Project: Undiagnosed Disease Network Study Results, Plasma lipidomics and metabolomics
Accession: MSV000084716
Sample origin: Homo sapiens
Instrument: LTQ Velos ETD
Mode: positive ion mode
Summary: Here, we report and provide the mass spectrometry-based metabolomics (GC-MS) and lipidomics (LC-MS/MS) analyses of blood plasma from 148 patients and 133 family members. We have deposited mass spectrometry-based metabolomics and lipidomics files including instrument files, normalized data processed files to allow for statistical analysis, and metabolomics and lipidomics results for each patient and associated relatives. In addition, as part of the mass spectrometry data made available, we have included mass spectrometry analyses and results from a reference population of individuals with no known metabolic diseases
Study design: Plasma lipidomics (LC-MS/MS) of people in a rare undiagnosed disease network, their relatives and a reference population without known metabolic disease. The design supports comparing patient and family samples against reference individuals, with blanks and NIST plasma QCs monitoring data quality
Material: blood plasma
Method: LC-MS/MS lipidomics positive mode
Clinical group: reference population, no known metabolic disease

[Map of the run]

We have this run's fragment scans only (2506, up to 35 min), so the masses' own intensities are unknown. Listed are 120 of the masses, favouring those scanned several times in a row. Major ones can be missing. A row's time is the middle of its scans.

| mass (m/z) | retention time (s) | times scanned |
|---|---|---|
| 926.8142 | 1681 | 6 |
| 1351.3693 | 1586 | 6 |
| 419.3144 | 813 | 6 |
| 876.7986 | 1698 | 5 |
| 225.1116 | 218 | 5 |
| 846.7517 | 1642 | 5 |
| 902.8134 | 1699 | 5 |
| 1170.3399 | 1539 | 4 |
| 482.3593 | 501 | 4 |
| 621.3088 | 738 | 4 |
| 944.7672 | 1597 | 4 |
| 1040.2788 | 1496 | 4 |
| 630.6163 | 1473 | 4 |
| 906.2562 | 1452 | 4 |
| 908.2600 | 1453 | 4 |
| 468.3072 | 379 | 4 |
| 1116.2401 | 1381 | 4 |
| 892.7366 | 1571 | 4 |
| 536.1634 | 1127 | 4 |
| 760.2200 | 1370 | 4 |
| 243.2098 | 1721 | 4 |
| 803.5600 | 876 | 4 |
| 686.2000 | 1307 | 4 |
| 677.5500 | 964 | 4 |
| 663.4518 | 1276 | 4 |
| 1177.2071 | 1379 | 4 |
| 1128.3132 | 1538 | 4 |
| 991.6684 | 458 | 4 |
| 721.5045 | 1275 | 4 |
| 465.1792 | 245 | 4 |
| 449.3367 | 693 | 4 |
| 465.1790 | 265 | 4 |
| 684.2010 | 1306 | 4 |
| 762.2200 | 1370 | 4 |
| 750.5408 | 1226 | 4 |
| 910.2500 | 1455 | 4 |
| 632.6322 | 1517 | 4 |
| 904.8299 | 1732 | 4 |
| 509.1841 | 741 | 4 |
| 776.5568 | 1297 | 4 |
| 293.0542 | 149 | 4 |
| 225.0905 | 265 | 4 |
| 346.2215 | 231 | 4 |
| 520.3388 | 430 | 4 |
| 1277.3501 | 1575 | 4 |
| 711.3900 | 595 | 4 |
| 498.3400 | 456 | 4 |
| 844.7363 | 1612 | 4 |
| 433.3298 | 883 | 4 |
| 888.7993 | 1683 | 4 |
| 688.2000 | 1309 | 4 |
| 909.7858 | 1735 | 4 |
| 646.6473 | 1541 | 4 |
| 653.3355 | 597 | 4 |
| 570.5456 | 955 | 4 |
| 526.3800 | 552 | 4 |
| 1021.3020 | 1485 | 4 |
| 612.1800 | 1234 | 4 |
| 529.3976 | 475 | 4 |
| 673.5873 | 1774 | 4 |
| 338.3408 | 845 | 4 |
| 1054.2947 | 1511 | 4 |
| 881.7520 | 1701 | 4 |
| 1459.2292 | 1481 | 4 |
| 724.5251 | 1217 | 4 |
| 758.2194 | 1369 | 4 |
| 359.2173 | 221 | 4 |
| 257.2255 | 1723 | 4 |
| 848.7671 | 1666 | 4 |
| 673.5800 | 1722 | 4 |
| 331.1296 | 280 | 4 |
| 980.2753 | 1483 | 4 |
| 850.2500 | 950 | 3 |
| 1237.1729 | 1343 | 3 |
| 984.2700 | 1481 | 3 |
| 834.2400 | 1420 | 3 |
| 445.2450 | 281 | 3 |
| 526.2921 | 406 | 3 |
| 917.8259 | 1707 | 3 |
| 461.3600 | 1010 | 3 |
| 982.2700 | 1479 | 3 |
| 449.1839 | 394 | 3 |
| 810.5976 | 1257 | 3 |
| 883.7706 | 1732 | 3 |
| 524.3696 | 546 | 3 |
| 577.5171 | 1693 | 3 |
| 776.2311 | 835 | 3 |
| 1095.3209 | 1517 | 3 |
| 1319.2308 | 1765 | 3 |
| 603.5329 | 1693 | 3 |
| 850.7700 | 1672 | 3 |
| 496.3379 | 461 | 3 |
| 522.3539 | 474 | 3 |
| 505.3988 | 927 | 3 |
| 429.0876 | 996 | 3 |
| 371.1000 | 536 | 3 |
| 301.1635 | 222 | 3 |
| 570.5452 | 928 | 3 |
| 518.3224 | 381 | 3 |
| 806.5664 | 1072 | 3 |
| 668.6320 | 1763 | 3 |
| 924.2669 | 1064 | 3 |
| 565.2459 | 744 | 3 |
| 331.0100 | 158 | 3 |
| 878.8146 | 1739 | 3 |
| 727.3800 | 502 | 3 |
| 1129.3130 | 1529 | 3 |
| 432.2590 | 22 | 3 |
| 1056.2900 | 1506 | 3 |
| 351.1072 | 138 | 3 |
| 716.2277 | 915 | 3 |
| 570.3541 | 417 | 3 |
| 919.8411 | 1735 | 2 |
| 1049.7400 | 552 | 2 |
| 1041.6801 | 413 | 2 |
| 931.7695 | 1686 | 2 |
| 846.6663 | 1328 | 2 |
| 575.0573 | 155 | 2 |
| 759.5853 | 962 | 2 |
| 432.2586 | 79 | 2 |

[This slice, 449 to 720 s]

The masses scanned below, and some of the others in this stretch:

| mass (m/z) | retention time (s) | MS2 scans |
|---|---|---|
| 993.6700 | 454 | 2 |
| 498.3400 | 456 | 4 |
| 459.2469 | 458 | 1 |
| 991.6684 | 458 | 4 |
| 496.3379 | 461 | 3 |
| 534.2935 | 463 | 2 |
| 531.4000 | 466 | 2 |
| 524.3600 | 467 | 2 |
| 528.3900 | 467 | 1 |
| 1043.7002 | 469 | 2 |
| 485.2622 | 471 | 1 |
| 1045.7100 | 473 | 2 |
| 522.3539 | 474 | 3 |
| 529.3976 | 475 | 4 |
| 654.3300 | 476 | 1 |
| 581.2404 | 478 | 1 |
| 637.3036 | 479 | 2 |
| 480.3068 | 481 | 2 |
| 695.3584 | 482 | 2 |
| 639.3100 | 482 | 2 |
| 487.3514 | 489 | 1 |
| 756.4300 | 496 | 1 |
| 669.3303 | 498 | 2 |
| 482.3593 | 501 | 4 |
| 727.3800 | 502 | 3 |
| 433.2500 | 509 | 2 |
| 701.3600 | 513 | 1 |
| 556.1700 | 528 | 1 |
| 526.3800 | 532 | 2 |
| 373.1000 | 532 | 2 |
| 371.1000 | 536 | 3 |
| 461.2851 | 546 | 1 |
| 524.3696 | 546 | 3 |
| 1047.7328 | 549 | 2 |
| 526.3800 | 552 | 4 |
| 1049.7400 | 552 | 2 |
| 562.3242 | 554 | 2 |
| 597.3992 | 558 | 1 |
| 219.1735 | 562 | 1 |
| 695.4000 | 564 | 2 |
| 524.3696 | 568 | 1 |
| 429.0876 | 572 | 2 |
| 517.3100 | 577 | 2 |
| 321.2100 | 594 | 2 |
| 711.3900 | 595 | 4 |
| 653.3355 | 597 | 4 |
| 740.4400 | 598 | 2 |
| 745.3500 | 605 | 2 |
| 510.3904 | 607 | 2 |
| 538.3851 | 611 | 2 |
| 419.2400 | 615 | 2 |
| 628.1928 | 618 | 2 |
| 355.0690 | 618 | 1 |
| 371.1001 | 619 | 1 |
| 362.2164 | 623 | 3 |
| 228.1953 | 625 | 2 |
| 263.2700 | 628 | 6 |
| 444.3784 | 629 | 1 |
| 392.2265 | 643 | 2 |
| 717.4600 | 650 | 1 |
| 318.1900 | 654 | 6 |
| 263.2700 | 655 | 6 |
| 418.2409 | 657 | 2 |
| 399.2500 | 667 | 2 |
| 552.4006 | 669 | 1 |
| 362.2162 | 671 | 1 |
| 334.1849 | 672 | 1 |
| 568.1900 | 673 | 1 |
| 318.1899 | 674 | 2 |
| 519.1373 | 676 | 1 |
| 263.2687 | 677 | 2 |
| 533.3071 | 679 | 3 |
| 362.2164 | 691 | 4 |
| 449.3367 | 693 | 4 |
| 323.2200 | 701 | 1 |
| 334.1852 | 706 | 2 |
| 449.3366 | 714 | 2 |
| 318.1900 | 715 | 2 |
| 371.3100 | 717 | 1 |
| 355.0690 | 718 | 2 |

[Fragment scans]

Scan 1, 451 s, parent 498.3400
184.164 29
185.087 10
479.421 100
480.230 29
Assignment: Ion formula probably C27H48NO7+. This scan alone may not settle the call. Much of the strong signal is not assigned to this ion.

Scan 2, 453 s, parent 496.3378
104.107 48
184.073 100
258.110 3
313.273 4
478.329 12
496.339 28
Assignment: lysophosphatidylcholine; LPC 16:0; C24H50NO7P; [M+H]+.
Peak assignments:
- 496.339: C24H51NO7P+ (precursor)
- 478.329: C24H49NO6P+ (H2O lost)
- 313.273: C19H37O3+
- 184.073: C5H15NO4P+
- 104.107: C5H14NO+

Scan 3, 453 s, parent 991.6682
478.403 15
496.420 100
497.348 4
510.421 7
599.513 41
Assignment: Appears at about the same time as scan 2, and together they fit one molecule, C24H50NO7P, as [M+H]+ there and [2M+H]+ here. So this ion is probably C48H101N2O14P2+.
Peak assignments:
- 599.513: C36H72O4P+
- 478.403: C33H52NO+

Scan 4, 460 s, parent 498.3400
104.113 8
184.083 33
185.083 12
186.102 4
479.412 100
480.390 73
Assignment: Ion formula probably C27H48NO7+. This scan alone may not settle the call. Much of the strong signal is not assigned to this ion.

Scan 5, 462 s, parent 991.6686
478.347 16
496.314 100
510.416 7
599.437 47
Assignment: Appears at about the same time as scan 2, and the two masses fit one molecule, C24H50NO7P, as [M+H]+ there and [2M+H]+ here. The ion is then C48H101N2O14P2+.
Peak assignments:
- 510.416: C30H56NO5+
- 478.347: C35H44N+

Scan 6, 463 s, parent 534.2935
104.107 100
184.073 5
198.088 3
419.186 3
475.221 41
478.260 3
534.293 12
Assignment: Appears at about the same time as scan 2, and together they fit one molecule, C24H50NO7P, as [M+H]+ there and [M+K]+ here. Tentatively the lipid LPC 16:0 (C24H50NO7P, [M+K]+).
Peak assignments:
- 534.293: C24H50KNO7P+ (precursor)
- 475.221: C21H41KO7P+ (C3H9N lost)
- 104.107: C5H14NO+

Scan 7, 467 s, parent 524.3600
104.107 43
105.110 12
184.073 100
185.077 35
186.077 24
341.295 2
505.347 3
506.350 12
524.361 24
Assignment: Composition C26H53NO7P+; not identified further. Likely class: Glycerophospholipids. The selected precursor is its M+2 isotope peak.

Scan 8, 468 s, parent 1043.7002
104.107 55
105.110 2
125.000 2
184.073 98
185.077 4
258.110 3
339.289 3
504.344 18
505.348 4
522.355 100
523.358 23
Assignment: Composition C52H105N2O14P2+; not identified further. Likely class: Glycerophospholipids.
Peak assignments:
- 184.073: C5H15NO4P+
- 104.107: C5H14NO+

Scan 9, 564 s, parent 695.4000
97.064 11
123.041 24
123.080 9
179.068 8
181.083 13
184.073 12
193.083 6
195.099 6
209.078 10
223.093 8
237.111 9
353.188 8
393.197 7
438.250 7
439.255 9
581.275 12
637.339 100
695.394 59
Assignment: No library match. No formula scored well. By mass alone: 123.080 C8H11O+.

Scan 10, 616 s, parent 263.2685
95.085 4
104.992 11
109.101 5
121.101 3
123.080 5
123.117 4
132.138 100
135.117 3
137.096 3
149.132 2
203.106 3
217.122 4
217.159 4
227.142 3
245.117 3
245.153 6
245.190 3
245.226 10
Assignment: Ion formula probably C14H35N2O2+.
Peak assignments:
- 132.138: C7H18NO+
- 109.101: C8H13+
- 95.085: C7H11+

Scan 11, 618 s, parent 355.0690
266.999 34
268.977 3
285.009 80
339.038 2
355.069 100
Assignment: Likely siloxane background ion.

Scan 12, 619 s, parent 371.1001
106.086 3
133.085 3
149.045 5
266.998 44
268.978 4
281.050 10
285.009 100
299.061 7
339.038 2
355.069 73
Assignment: Likely siloxane background ion. This scan alone may not settle the call.

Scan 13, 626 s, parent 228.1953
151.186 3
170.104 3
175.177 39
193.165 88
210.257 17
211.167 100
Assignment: Ion formula probably C13H26NO2+. Much of the strong signal is not assigned to this ion.

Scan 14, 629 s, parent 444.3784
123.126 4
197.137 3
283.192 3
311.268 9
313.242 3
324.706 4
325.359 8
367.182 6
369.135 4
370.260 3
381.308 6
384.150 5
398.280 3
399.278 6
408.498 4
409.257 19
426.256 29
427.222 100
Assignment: Likely siloxane background ion. This scan alone may not settle the call.

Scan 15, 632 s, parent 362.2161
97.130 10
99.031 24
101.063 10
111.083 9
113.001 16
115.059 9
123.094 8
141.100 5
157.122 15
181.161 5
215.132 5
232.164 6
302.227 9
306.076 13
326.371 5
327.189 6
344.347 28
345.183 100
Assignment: Composition C17H32NO7+; not identified further. This scan alone may not settle the call.

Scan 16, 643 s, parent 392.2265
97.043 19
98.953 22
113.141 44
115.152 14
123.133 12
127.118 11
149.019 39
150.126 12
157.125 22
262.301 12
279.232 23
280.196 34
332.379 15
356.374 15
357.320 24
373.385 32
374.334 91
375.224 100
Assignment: Ion formula probably C18H34NO8+. This scan alone may not settle the call.

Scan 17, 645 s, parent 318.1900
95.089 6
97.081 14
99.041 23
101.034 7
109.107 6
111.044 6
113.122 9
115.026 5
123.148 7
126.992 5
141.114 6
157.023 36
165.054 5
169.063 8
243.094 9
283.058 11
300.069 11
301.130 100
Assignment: Composition C15H28NO6+; not identified further. This scan alone may not settle the call. Much of the strong signal is not assigned to this ion.

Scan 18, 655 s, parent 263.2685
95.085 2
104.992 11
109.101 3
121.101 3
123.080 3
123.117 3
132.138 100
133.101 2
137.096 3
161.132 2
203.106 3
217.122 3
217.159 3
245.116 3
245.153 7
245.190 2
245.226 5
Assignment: Ion formula probably C14H35N2O2+.
Peak assignments:
- 132.138: C7H18NO+

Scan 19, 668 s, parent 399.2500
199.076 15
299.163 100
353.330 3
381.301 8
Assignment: Composition C18H40O7P+; not identified further. This scan alone may not settle the call.

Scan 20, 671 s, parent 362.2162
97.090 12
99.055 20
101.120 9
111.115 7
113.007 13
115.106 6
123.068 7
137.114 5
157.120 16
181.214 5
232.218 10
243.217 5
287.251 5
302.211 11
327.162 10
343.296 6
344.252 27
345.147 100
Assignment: Ion formula probably C17H32NO7+. This scan alone may not settle the call.

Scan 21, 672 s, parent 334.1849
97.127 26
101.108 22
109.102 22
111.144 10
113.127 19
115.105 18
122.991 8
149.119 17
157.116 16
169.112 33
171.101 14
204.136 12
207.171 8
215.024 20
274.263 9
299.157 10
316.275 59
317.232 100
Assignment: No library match. No formula scored well. By mass alone: 171.101 C9H15O3+, 109.102 C8H13+, 101.108 C5H13N2+.

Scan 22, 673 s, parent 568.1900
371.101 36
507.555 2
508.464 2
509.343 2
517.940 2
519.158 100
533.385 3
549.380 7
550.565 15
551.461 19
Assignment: Likely siloxane background ion. This scan alone may not settle the call.

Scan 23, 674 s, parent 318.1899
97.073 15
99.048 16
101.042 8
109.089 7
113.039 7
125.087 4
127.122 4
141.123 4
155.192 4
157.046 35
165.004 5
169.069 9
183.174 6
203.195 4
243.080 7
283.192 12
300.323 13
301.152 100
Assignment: Composition C15H28NO6+; not identified further. This scan alone may not settle the call.

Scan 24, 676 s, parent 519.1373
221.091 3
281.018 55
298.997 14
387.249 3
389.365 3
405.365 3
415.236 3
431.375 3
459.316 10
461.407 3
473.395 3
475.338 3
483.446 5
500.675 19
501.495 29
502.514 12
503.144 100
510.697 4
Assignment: Likely siloxane background ion. This scan alone may not settle the call.

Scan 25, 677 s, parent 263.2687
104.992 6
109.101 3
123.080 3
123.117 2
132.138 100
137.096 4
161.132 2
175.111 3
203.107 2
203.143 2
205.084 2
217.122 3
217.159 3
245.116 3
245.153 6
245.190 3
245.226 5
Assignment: Ion formula probably C14H35N2O2+.
Peak assignments:
- 132.138: C7H18NO+

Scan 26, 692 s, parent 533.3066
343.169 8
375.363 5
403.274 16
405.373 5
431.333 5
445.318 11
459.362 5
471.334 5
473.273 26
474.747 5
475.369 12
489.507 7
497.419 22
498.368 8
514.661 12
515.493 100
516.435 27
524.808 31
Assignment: Ion formula probably C28H46NaO8+. This scan alone may not settle the call.

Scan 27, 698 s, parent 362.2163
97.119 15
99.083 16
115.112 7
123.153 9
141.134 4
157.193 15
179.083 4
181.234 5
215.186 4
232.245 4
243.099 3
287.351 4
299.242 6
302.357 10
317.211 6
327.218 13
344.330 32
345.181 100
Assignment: Composition C17H32NO7+; not identified further. This scan alone may not settle the call.

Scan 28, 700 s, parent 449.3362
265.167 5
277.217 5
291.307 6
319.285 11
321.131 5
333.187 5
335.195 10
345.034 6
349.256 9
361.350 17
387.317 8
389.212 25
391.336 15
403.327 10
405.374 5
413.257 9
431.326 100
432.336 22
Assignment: Composition C26H45N2O4+; not identified further.
Peak assignments:
- 431.326: C26H43N2O3+ (H2O lost)
- 335.195: C18H27N2O4+

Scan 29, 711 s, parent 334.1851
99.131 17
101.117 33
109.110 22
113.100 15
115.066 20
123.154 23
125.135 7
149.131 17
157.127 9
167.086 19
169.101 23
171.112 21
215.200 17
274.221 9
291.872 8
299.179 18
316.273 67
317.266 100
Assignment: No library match. No formula scored well. By mass alone: 169.101 C13H13+.

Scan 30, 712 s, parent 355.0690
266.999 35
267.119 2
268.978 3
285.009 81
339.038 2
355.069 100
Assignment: Likely siloxane background ion.

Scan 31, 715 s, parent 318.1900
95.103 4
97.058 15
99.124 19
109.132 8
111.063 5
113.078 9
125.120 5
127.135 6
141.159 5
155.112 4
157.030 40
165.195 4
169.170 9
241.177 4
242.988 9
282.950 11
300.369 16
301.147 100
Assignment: Composition C15H28NO6+; not identified further. This scan alone may not settle the call. Much of the strong signal is not assigned to this ion.

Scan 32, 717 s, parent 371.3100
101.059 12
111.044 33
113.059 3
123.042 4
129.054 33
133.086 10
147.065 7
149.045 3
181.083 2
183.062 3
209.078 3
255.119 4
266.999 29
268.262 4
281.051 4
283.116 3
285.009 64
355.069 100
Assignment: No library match. No formula scored well. By mass alone: 147.065 C6H11O4+, 133.086 C6H13O3+, 129.054 C6H9O3+, 111.044 C6H7O2+, 101.059 C5H9O2+.

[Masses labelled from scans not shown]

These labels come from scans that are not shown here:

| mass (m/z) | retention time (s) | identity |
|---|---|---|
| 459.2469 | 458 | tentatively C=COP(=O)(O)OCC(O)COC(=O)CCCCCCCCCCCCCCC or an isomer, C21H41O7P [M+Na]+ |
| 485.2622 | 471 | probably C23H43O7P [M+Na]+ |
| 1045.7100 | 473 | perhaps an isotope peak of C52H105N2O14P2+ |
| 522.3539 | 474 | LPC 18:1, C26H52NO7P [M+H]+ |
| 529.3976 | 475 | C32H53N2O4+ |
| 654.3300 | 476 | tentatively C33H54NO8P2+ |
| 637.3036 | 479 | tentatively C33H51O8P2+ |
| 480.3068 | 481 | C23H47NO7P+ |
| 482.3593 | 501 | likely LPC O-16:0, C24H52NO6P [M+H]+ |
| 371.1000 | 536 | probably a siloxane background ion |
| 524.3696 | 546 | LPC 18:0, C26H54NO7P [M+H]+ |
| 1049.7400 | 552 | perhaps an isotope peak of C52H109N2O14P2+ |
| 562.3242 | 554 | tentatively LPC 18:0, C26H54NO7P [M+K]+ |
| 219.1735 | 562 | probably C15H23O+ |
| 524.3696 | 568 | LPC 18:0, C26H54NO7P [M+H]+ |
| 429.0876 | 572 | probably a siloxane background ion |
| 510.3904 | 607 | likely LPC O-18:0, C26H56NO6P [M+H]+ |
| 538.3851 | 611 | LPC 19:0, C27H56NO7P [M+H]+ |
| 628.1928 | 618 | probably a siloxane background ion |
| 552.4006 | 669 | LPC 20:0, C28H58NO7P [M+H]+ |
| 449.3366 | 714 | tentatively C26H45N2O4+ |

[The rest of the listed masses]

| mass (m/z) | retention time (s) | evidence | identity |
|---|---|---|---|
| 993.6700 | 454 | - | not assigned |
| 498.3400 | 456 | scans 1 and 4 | tentatively C27H48NO7+ (the spectrum may be mixed) |
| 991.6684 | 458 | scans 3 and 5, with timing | probably [2M+H]+ of the molecule that gives 496.3379 (LPC 16:0) |
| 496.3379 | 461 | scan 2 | LPC 16:0, C24H50NO7P [M+H]+ |
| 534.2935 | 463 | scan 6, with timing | probably [M+K]+ of the molecule that gives 496.3379 (LPC 16:0) |
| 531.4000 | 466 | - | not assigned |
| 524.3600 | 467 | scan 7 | perhaps an isotope peak of C26H53NO7P+ |
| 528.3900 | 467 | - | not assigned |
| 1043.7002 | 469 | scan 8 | C52H105N2O14P2+ |
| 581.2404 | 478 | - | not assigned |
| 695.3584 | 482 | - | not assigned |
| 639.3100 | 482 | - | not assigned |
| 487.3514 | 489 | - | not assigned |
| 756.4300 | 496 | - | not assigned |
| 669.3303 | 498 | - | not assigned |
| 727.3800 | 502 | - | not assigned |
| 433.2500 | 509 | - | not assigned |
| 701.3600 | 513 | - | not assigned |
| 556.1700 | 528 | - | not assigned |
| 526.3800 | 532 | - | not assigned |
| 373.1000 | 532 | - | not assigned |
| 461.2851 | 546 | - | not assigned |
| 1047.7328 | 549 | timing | probably [2M+H]+ of the molecule that gives 524.3696 (LPC 18:0) |
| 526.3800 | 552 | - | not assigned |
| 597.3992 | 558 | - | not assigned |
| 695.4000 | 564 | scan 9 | not assigned |
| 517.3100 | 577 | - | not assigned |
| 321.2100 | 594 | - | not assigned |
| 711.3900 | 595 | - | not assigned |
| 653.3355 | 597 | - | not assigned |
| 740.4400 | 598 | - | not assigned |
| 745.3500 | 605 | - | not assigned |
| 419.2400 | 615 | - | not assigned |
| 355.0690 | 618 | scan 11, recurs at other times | probably a siloxane background ion (perhaps background, or a peak's tail) |
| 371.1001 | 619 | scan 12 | probably a siloxane background ion |
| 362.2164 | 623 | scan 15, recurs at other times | probably C17H32NO7+ (perhaps background, or a peak's tail) |
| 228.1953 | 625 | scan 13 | tentatively C13H26NO2+ (the spectrum may be mixed) |
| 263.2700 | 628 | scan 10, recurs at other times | tentatively C14H35N2O2+ (perhaps background, or a peak's tail) |
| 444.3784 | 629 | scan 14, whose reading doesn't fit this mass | not assigned |
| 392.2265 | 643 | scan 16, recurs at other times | tentatively C18H34NO8+ (perhaps background, or a peak's tail) |
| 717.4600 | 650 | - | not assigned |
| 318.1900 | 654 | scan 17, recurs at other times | probably C15H28NO6+ (the spectrum may be mixed) (perhaps background, or a peak's tail) |
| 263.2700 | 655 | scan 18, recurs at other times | tentatively C14H35N2O2+ (perhaps background, or a peak's tail) |
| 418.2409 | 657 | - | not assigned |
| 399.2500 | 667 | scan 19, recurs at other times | probably C18H40O7P+ (perhaps background, or a peak's tail) |
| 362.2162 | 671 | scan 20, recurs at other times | tentatively C17H32NO7+ (perhaps background, or a peak's tail) |
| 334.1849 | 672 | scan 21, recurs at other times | not assigned (perhaps background, or a peak's tail) |
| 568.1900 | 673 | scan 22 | probably a siloxane background ion |
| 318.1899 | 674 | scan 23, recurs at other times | probably C15H28NO6+ (perhaps background, or a peak's tail) |
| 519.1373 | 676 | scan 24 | probably a siloxane background ion |
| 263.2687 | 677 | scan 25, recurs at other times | tentatively C14H35N2O2+ (perhaps background, or a peak's tail) |
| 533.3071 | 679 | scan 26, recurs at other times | tentatively C28H46NaO8+ (perhaps background, or a peak's tail) |
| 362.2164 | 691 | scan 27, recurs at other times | probably C17H32NO7+ (perhaps background, or a peak's tail) |
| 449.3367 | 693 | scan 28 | C26H45N2O4+ |
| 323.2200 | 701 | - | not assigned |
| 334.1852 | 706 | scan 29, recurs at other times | not assigned (perhaps background, or a peak's tail) |
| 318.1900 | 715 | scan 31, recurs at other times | probably C15H28NO6+ (the spectrum may be mixed) (perhaps background, or a peak's tail) |
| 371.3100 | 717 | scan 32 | not assigned |
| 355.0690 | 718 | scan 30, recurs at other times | probably a siloxane background ion (perhaps background, or a peak's tail) |

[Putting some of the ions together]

- At 461 s, 3 masses probably come from one molecule, LPC 16:0 (C24H50NO7P): 496.3379 [M+H]+, 534.2935 [M+K]+ and 991.6684 [2M+H]+.
- At 546 s, 2 masses probably come from one molecule, LPC 18:0 (C26H54NO7P): 524.3696 [M+H]+ and 1047.7328 [2M+H]+.